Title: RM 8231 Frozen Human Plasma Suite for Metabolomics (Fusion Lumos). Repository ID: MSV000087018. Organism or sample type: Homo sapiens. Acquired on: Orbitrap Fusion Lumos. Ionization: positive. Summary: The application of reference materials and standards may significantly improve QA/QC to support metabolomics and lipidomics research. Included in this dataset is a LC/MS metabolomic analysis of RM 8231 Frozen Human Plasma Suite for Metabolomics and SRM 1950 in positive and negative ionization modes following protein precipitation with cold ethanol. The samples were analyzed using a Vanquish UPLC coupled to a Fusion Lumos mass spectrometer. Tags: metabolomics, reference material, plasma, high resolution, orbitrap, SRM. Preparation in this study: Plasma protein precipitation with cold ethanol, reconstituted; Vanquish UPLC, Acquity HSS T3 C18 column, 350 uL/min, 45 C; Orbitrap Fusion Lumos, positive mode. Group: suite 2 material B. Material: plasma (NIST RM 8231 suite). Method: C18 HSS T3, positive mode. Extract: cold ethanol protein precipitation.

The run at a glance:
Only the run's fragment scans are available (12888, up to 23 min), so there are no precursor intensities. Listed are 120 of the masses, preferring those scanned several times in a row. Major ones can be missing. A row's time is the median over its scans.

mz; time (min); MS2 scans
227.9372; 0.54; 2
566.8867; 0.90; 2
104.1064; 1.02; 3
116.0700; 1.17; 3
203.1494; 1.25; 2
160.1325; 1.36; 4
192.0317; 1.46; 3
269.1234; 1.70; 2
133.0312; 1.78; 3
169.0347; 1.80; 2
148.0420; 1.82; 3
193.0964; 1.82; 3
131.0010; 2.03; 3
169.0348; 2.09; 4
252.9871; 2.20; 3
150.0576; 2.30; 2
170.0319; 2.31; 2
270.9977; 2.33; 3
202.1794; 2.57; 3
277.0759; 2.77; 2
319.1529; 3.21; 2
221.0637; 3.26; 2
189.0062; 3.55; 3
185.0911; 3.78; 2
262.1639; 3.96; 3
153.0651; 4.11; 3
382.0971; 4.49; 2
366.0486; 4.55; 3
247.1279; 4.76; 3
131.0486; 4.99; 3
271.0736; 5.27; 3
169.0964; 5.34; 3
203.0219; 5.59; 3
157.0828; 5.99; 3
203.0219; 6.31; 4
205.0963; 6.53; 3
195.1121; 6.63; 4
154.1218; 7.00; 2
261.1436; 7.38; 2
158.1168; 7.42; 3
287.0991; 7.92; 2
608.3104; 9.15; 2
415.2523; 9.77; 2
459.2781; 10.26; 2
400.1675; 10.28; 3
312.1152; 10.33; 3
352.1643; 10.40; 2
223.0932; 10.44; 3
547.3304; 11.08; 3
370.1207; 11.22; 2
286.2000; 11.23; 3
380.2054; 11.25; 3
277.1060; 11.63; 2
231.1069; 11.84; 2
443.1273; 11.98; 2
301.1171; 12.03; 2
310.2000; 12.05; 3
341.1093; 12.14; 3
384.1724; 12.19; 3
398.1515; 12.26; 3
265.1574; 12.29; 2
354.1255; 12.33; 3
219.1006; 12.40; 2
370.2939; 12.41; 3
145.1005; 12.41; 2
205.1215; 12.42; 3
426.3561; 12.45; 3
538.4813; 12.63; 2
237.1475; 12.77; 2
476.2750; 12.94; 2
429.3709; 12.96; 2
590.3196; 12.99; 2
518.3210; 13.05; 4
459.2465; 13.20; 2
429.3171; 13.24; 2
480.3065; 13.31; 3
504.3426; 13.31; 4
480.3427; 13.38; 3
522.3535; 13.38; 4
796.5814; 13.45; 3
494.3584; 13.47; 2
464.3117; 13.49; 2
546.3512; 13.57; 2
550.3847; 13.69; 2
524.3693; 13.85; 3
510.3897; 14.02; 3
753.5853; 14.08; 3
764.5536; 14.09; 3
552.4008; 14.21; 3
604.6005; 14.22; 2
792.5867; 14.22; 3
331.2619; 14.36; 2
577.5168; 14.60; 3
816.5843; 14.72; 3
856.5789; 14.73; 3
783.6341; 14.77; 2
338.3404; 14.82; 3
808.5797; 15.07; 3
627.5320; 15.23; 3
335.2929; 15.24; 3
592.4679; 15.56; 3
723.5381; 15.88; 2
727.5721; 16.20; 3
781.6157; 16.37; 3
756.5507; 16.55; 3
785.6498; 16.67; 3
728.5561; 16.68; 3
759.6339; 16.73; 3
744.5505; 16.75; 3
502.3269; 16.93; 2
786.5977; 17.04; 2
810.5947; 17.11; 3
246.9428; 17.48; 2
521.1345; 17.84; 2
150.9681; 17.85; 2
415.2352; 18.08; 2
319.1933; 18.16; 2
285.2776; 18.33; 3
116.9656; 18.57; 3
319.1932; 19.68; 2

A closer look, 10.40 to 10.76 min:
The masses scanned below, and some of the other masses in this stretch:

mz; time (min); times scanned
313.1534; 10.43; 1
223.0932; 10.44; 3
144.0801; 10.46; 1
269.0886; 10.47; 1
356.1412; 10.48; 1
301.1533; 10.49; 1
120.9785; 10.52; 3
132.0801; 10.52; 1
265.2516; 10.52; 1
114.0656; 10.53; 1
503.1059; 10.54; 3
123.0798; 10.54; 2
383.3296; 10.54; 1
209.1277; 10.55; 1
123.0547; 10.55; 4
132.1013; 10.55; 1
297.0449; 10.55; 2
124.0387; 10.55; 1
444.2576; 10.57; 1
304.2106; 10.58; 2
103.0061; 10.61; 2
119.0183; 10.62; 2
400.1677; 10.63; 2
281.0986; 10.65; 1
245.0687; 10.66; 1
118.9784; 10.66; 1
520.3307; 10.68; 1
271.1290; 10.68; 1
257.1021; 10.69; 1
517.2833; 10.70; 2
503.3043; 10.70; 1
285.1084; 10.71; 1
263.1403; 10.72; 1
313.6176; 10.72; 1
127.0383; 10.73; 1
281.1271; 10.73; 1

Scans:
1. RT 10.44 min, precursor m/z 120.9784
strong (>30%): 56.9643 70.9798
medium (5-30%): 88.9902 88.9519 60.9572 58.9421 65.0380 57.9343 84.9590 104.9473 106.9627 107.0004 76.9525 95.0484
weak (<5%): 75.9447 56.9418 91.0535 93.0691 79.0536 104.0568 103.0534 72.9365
Mass differences fit CH4O to 88.9519, C2H4O2 to 60.9572. Formula: undetermined. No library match.

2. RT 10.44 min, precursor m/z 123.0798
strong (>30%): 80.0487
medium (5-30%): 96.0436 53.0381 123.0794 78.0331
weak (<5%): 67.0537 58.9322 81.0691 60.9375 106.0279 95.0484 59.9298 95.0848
Tentative composition C8H11O+. Another ion of the same compound would help confirm this. Much of the strong signal is not assigned to this ion.

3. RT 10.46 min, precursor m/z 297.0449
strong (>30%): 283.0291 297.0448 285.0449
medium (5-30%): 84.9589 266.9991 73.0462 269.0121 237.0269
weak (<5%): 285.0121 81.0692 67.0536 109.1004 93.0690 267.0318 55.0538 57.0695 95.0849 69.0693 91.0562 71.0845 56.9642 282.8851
Formula candidates: C10H17O6S2+ 0.61. If right, neutral C10H16O6S2, [M+H]+. If C10H17O6S2+: assigned ions: 283.0291 C9H15O6S2+, 269.0121 C8H13O6S2+, 81.0692 C6H9+, 67.0536 C5H7+. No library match.

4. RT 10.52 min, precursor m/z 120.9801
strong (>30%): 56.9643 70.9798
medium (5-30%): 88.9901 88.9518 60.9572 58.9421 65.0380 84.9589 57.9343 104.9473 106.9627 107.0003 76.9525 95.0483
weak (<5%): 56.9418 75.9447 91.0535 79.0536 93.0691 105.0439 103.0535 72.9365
Reads as inorganic or metal-containing ion. (p = 0.80)

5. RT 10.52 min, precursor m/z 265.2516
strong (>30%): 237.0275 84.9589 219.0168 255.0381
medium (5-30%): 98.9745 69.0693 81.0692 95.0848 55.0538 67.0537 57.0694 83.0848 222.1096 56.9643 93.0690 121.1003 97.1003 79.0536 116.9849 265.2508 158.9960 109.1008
The ion is C18H33O+. Much of the strong signal is not assigned to this ion.

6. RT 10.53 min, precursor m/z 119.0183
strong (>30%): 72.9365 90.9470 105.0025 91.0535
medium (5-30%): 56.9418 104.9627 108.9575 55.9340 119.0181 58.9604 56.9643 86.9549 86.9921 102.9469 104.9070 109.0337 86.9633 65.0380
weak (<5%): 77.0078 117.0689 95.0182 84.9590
Probably not a sample metabolite as such: magnesium adduct ion, MgC2H7O4+. (p = 0.87)

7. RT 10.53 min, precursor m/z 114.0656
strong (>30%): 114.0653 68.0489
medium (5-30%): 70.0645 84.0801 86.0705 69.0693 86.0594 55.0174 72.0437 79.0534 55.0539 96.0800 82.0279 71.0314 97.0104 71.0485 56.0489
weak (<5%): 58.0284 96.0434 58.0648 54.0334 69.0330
Likely formula C4H7N3O ([M+H]+, ion C4H8N3O+).

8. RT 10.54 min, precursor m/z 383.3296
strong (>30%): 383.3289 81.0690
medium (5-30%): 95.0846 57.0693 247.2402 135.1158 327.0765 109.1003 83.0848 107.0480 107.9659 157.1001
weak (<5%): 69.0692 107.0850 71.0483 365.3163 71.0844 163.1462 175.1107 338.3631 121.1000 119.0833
[M+H]+ of C27H42O; a weak lead is 3,5-cholestadien-7-one, CC(C)CCCC(C)C1CCC2C3C(=O)C=C4C=CCCC4(C)C3CCC12C or something close to it. (p = 0.51). Likely class: Steroids and steroid derivatives.
Assigned peaks:
  m/z 57.0693 C4H9+
  m/z 69.0692 C5H9+
  m/z 71.0483 C4H7O+
  m/z 71.0844 C5H11+
  m/z 81.0690 C6H9+
  m/z 83.0848 C6H11+
  m/z 95.0846 C7H11+
  m/z 107.0480 C7H7O+
  m/z 107.0850 C8H11+
  m/z 109.1003 C8H13+
  m/z 121.1000 C9H13+
  m/z 135.1158 C10H15+
  m/z 157.1001 C12H13+
  m/z 163.1462 C12H19+
  m/z 175.1107 C12H15O+
  m/z 247.2402 C18H31+
  m/z 365.3163 C27H41+ loss of H2O
  m/z 383.3289 precursor
Ranked candidates for C27H42O [M+H]+:
  3,5-cholestadien-7-one, CC(C)CCCC(C)C1CCC2C3C(=O)C=C4C=CCCC4(C)C3CCC12C, p=41%
  CC(C)CCCC(C)C1CCC2C3=CC=C4CC(=O)CCC4(C)C3CCC21C, p=20%
  CC(C)CCCC(C)C1CCC2C3=CC(=O)C4CC=CCC4(C)C3CCC21C, p=6%
  not listed, p=33%

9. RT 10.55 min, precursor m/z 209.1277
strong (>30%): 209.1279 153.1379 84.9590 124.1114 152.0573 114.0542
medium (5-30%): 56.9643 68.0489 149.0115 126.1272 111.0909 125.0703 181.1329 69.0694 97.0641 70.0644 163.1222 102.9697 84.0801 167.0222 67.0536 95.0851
Tentative composition C11H17N2O2+. (p = 0.54).
Assigned peaks:
  m/z 67.0536 C5H7+
  m/z 68.0489 C4H6N+
  m/z 69.0694 C5H9+
  m/z 70.0644 C4H8N+
  m/z 84.0801 C5H10N+
  m/z 95.0851 C7H11+
  m/z 97.0641 C6H9O+
  m/z 111.0909 C6H11N2+ loss of C5H6O2
  m/z 114.0542 C5H8NO2+ loss of C6H9N
  m/z 124.1114 C8H14N+ loss of C3H3NO2
  m/z 125.0703 C6H9N2O+ loss of C5H8O
  m/z 126.1272 C8H16N+ loss of C3HNO2
  m/z 152.0573 C7H8N2O2+•
  m/z 153.1379 C9H17N2+ loss of C2O2
  m/z 163.1222 C10H15N2+ loss of CH2O2
  m/z 181.1329 C10H17N2O+ loss of CO
  m/z 209.1279 precursor

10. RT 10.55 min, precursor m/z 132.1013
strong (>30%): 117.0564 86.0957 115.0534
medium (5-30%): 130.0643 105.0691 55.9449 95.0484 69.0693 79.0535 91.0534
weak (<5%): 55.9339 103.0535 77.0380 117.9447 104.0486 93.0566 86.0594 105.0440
Likely formula C6H13NO2 ([M+H]+, ion C6H14NO2+).

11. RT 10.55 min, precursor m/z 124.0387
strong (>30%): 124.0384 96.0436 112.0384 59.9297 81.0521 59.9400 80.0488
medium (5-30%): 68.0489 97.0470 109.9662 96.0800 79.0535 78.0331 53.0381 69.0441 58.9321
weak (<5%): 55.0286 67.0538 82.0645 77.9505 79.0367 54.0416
Likely formula C6H5NO2 ([M+H]+, ion C6H6NO2+).

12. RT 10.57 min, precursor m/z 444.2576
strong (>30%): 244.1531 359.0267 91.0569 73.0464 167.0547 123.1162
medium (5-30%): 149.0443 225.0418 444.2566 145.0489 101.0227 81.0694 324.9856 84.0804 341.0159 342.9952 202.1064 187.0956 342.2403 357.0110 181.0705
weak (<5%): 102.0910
Reads as siloxane background ion. (p = 0.95)

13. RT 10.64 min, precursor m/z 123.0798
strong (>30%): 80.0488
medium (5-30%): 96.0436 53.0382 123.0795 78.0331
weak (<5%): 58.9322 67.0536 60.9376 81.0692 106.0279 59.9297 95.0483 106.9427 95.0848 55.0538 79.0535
Tentative composition C8H11O+. Another ion of the same compound would help confirm this. Much of the strong signal is not assigned to this ion.

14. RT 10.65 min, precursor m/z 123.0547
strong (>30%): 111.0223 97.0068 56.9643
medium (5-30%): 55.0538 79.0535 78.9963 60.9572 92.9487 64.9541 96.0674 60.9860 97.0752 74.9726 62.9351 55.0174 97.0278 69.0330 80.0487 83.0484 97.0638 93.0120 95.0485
The ion is C6H7N2O+. A better scan would help confirm this. Much of the strong signal is not assigned to this ion.

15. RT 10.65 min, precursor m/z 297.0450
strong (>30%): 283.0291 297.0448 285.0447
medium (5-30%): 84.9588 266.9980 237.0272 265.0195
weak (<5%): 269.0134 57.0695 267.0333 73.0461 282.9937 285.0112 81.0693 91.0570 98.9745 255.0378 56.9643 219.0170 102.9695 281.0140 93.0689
Formula candidates: C10H17O6S2+ 0.24; C10H9N4O7+ 0.12. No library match.

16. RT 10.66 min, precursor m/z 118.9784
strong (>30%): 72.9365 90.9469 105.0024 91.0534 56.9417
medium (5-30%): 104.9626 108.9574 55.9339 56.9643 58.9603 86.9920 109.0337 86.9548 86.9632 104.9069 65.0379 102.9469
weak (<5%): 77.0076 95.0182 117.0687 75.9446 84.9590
Reads as inorganic or metal-containing ion. (p = 0.80)

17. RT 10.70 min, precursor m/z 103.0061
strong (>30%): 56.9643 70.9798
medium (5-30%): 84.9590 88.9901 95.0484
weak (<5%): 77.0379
Reads as inorganic or metal-containing ion. (p = 0.80)

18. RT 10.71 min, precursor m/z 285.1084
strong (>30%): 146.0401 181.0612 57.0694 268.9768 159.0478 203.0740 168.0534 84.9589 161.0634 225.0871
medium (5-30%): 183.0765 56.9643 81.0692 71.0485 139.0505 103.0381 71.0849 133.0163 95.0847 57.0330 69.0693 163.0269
Tentative composition C15H18NaO4+.

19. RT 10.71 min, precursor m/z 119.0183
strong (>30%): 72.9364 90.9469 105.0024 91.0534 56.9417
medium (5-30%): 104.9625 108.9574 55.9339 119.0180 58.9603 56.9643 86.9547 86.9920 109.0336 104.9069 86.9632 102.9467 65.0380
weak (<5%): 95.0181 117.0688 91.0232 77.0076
Probably not a sample metabolite as such: magnesium adduct ion, MgC2H7O4+. (p = 0.87)

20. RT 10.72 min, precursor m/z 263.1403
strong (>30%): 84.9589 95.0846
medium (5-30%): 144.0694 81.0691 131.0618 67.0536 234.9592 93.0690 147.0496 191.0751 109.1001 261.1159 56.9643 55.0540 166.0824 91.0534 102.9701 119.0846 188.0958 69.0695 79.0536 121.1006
By mass alone: 121.1006 C9H13+, 119.0846 C9H11+, 109.1001 C8H13+, 95.0846 C7H11+, 93.0690 C7H9+, 91.0534 C7H7+, 81.0691 C6H9+, 79.0536 C6H7+, 69.0695 C5H9+, 67.0536 C5H7+, 55.0540 C4H7+. Formula: undetermined. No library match.

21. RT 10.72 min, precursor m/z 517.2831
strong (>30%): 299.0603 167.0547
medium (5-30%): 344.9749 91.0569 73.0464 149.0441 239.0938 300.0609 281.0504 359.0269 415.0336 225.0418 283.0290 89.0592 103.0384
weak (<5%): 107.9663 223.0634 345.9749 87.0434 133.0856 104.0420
Reads as siloxane background ion. (p = 0.95)

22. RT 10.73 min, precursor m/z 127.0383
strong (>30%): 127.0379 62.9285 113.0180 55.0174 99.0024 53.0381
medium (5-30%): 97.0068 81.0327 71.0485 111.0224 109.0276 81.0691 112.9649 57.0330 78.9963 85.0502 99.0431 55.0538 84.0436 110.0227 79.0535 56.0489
Tentative composition C6H7O3+.

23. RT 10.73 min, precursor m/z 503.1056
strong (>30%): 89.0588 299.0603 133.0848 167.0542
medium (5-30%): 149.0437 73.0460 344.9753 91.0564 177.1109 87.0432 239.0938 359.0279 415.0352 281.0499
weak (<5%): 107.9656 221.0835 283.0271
Reads as metal adduct ion. (p = 0.95)

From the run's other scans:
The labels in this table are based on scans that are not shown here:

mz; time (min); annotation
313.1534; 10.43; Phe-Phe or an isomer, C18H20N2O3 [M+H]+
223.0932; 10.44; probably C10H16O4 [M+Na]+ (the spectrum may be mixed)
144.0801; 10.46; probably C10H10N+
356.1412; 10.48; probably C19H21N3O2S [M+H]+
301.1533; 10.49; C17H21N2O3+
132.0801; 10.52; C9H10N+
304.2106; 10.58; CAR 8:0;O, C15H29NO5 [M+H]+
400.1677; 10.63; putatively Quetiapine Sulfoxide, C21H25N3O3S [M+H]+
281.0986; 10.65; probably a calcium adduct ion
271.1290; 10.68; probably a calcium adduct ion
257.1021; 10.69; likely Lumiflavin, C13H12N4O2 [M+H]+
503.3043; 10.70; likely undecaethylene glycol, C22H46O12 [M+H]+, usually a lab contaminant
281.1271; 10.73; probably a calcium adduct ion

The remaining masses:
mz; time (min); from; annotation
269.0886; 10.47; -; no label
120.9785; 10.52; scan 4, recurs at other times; probably an inorganic or metal-containing ion (perhaps background, or a peak's tail)
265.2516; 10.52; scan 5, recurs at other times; probably C18H33O+ (the spectrum may be mixed) (perhaps background, or a peak's tail)
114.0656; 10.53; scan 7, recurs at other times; probably C4H7N3O [M+H]+ (perhaps background, or a peak's tail)
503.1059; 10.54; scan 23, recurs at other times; probably a metal adduct ion (perhaps background, or a peak's tail)
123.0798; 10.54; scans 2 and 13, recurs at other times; tentatively C8H11O+ (the spectrum may be mixed) (perhaps background, or a peak's tail)
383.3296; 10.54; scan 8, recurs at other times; tentatively 3,5-cholestadien-7-one or an isomer, C27H42O [M+H]+ (perhaps background, or a peak's tail)
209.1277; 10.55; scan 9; tentatively C11H17N2O2+
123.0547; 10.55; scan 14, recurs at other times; probably C6H7N2O+ (the spectrum may be mixed) (perhaps background, or a peak's tail)
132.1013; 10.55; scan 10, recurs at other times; probably C6H13NO2 [M+H]+ (perhaps background, or a peak's tail)
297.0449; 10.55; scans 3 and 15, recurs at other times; no label (perhaps background, or a peak's tail)
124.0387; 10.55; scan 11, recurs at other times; probably C6H5NO2 [M+H]+ (perhaps background, or a peak's tail)
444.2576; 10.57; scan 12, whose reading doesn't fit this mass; no label
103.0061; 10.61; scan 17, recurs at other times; probably an inorganic or metal-containing ion (perhaps background, or a peak's tail)
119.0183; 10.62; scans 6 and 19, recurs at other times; probably a magnesium adduct ion (perhaps background, or a peak's tail)
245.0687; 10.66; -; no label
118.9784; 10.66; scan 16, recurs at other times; probably an inorganic or metal-containing ion (perhaps background, or a peak's tail)
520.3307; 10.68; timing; probably [M+NH4]+ of the molecule that gives 503.3043 (likely undecaethylene glycol), usually a lab contaminant
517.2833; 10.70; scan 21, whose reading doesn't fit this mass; no label
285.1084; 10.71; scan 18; tentatively C15H18NaO4+
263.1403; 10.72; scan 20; no label
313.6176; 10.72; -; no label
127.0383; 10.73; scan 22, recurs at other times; tentatively C6H7O3+ (perhaps background, or a peak's tail)

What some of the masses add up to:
- At 10.70 min, 2 masses probably come from one molecule, likely undecaethylene glycol (C22H46O12), usually a lab contaminant: 503.3043 [M+H]+ and 520.3307 [M+NH4]+.